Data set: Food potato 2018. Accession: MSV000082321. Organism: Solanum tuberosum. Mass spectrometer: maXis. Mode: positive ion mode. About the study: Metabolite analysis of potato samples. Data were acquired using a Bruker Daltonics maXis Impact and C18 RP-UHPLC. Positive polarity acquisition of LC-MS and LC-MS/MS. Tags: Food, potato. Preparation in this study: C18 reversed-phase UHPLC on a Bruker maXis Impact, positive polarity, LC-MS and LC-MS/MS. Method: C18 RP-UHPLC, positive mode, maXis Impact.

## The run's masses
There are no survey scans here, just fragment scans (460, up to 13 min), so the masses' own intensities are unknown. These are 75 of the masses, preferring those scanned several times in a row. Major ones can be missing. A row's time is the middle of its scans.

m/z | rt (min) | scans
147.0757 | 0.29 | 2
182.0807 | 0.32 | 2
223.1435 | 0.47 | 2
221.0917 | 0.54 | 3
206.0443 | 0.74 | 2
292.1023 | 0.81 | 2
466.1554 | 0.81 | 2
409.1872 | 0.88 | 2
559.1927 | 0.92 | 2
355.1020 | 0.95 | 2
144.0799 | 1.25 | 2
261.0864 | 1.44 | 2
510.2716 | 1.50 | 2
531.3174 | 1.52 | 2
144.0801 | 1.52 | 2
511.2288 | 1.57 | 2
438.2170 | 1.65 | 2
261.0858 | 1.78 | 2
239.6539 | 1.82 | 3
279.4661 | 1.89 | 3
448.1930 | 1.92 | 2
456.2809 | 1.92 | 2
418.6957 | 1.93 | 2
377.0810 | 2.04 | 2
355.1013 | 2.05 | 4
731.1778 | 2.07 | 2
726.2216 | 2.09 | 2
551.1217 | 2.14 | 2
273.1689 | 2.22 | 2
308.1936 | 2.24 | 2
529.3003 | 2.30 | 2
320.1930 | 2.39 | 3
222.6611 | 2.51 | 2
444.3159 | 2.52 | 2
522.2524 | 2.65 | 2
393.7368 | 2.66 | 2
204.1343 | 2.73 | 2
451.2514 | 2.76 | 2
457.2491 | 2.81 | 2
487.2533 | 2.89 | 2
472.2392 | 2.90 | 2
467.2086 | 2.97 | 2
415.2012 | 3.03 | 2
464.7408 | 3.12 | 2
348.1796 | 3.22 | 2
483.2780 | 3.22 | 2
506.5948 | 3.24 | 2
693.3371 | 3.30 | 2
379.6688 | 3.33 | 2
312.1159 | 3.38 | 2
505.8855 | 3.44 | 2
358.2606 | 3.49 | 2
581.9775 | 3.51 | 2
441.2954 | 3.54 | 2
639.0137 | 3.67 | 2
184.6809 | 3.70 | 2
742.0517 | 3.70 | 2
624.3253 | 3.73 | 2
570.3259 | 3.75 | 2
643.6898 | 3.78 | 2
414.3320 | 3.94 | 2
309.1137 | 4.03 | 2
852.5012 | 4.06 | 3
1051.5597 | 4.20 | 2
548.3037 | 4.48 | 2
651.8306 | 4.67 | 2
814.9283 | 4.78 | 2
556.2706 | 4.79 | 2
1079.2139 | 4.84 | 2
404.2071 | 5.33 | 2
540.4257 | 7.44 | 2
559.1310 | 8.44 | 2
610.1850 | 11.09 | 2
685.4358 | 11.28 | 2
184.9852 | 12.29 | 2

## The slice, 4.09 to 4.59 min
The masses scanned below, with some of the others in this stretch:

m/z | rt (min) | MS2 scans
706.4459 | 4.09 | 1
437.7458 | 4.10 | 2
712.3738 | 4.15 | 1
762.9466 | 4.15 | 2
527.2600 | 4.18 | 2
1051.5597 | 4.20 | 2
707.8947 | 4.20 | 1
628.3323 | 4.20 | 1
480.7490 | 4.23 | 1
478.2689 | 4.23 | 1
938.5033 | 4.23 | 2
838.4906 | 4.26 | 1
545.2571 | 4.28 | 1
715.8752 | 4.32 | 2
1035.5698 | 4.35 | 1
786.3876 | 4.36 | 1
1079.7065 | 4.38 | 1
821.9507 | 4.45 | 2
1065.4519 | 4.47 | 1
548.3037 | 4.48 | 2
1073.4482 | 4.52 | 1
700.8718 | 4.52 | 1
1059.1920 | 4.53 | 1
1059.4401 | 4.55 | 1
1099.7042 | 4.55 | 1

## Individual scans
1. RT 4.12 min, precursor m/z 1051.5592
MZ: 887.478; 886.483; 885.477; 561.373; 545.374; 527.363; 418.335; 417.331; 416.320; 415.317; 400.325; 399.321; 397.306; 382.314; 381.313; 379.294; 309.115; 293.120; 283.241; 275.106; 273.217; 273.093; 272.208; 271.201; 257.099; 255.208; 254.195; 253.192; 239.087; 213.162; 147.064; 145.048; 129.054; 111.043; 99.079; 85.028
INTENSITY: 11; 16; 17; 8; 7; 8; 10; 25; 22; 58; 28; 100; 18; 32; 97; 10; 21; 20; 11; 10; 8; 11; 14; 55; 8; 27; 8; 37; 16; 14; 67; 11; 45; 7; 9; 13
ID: C51H87O22+; most likely C51H86O22 as [M+H]+. No structure assigned.

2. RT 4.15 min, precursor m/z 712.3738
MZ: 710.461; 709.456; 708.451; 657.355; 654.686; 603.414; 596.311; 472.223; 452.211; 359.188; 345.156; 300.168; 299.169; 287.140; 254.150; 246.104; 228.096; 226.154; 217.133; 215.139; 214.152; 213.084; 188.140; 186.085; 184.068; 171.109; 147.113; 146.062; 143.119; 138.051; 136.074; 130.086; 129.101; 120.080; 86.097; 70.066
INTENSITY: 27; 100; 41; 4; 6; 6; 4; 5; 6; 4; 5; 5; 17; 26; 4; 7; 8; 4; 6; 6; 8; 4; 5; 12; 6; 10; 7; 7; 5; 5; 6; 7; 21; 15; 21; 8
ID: By mass alone: 86.097 C5H12N+, 70.066 C4H8N+.

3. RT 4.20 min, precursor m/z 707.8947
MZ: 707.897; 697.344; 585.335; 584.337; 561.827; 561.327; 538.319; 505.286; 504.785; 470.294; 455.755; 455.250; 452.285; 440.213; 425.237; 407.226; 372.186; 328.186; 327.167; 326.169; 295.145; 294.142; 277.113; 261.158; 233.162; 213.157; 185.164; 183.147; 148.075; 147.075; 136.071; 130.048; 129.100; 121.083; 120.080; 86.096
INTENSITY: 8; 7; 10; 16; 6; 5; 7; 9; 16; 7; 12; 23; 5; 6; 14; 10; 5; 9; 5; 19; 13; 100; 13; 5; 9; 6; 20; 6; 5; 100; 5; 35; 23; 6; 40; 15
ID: By mass alone: 147.075 C5H11N2O3+, 86.096 C5H12N+.

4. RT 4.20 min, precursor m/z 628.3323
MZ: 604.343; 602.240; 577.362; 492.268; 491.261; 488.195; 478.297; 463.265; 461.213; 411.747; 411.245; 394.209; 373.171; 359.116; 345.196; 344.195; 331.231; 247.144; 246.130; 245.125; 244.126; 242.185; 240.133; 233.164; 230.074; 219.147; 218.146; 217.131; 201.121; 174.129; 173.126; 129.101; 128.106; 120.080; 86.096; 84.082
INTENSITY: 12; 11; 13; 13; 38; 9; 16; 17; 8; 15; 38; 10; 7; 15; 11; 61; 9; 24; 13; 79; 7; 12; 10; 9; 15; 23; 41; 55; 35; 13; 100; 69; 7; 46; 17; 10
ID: By mass alone: 86.096 C5H12N+, 84.082 C5H10N+.

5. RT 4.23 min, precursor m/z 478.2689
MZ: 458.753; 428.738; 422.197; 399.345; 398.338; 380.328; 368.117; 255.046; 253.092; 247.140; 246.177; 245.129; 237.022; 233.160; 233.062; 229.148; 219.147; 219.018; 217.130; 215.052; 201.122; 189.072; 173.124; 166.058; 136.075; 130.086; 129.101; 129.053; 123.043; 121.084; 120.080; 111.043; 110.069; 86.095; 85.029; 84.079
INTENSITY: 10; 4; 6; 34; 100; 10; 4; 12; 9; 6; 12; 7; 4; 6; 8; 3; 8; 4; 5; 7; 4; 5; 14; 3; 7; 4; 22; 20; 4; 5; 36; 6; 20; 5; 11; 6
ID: By mass alone: 86.095 C5H12N+, 85.029 C4H5O2+, 84.079 C5H10N+.

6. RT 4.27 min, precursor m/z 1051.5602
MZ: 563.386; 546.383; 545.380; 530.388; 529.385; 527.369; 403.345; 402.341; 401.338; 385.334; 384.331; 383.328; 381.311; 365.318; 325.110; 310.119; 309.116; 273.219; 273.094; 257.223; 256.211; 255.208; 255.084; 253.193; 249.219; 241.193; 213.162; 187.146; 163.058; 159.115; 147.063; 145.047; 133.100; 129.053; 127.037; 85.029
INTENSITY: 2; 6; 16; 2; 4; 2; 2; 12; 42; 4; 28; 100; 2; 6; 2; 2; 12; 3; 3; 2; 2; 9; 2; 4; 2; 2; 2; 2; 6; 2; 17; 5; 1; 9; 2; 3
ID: Assigned product ions: 401.338 C27H45O2+, 383.328 C27H43O+, 309.116 C12H21O9+, 147.063 C6H11O4+. The ion is C51H87O22+. Class: Steroids and steroid derivatives.

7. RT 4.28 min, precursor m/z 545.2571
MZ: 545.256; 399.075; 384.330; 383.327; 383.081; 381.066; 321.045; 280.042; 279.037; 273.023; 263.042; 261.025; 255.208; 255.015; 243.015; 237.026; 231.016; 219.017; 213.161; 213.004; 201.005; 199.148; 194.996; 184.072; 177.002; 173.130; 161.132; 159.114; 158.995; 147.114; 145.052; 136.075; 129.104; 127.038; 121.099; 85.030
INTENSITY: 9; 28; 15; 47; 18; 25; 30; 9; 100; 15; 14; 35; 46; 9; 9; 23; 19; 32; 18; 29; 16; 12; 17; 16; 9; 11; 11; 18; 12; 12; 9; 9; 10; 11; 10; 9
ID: Fragments: 279.037 C10H15O5S2+, 261.025 C10H13O4S2+, 255.208 C19H27+. Tentative composition C27H45O7S2+.

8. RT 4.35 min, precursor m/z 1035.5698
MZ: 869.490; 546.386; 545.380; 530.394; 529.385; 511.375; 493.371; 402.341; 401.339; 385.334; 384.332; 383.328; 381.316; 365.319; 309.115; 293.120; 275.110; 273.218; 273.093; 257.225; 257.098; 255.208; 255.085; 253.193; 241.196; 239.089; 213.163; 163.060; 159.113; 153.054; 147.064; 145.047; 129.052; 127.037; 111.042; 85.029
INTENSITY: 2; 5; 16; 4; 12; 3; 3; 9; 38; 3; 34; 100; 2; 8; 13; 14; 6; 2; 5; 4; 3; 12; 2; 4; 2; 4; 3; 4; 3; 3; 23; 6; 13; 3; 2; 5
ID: Assigned product ions: 401.339 C27H45O2+, 383.328 C27H43O+, 293.120 C12H21O8+, 147.064 C6H11O4+. Tentative composition C51H87O21+.

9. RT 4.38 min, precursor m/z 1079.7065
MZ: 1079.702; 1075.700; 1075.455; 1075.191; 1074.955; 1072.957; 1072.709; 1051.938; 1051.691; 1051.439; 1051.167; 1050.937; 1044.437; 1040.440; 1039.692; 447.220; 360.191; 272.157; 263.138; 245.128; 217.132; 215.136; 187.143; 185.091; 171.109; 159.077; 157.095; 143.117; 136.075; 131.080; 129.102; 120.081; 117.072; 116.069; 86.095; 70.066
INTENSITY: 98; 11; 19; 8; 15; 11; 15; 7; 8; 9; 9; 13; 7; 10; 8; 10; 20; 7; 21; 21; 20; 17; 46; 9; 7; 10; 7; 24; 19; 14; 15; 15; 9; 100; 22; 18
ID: By mass alone: 131.080 C5H11N2O2+, 116.069 C5H10NO2+, 86.095 C5H12N+, 70.066 C4H8N+.

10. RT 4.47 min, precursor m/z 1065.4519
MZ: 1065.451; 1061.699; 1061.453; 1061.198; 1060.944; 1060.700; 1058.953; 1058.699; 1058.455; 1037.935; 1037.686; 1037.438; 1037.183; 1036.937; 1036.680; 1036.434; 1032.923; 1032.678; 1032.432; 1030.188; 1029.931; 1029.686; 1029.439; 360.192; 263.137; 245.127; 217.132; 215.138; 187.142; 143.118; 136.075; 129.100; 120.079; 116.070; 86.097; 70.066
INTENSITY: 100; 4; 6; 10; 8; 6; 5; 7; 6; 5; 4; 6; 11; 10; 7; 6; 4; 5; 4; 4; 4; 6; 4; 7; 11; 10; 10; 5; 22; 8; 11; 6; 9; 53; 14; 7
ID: By mass alone: 116.070 C5H10NO2+, 86.097 C5H12N+, 70.066 C4H8N+.

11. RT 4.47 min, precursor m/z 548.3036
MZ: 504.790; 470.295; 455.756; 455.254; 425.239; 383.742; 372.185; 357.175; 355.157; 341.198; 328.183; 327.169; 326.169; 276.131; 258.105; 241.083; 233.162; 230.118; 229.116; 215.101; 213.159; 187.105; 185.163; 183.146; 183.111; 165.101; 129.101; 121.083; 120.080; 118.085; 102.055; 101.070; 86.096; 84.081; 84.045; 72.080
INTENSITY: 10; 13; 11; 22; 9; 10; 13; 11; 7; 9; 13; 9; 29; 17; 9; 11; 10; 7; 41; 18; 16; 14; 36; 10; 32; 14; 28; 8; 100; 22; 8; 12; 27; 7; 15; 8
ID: By mass alone: 118.085 C5H12NO2+, 102.055 C4H8NO2+, 101.070 C4H9N2O+, 86.096 C5H12N+, 84.045 C4H6NO+.

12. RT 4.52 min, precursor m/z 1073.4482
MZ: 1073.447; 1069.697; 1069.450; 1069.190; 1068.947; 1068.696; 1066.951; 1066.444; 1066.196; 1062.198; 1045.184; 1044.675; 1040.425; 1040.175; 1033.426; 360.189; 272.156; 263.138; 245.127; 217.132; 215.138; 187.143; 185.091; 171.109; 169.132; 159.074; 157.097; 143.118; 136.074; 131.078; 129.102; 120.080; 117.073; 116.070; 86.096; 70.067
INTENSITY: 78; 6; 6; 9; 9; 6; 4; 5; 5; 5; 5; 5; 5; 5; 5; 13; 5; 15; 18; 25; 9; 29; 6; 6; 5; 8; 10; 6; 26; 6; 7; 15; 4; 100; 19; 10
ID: By mass alone: 116.070 C5H10NO2+, 86.096 C5H12N+.

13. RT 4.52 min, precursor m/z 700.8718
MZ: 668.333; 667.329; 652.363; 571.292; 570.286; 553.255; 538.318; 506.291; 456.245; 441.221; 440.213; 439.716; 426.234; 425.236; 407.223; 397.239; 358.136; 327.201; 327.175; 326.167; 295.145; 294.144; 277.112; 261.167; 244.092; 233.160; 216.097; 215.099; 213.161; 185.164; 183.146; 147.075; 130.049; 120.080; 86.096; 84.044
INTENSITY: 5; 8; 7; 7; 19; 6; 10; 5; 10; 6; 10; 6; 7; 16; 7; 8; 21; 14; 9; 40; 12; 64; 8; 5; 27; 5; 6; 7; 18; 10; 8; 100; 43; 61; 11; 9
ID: By mass alone: 147.075 C5H11N2O3+, 86.096 C5H12N+, 84.044 C4H6NO+.

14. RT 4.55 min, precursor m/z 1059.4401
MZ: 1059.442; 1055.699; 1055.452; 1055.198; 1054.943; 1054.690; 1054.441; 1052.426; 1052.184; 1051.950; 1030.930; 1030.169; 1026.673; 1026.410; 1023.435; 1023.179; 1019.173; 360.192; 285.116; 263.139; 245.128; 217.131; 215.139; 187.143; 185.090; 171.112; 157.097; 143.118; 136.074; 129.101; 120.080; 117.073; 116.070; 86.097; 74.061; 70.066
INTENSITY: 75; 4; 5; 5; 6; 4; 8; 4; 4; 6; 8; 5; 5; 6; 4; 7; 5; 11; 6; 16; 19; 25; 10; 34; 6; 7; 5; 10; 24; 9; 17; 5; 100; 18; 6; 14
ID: By mass alone: 116.070 C5H10NO2+, 86.097 C5H12N+, 74.061 C3H8NO+, 70.066 C4H8N+.

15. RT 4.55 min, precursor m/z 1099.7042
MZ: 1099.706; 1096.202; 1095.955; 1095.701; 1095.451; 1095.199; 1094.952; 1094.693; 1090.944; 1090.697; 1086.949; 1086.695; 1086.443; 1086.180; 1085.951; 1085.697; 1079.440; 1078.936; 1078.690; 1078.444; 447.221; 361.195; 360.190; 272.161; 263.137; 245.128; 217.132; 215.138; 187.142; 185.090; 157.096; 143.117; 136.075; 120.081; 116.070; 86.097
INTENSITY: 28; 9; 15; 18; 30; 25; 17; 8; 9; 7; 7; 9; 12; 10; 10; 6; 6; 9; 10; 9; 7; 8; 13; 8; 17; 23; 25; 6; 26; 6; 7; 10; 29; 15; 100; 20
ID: By mass alone: 116.070 C5H10NO2+, 86.097 C5H12N+.

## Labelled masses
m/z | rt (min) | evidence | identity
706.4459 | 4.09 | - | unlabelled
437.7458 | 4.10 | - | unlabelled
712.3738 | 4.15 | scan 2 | unlabelled
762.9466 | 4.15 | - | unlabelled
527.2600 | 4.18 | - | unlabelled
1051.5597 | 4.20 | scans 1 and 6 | probably C51H86O22 [M+H]+
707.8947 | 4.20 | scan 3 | unlabelled
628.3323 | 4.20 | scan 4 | unlabelled
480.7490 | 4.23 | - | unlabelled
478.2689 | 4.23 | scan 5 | unlabelled
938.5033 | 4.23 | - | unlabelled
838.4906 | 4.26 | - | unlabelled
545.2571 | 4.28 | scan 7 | tentatively C27H45O7S2+
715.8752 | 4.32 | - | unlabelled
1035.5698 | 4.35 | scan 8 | tentatively C51H87O21+
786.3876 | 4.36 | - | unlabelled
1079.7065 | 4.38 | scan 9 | unlabelled
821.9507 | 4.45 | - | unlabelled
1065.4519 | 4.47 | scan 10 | unlabelled
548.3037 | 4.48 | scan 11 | unlabelled
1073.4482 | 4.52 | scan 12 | unlabelled
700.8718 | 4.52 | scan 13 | unlabelled
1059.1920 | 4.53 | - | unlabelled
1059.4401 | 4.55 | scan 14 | unlabelled
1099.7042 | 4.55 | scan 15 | unlabelled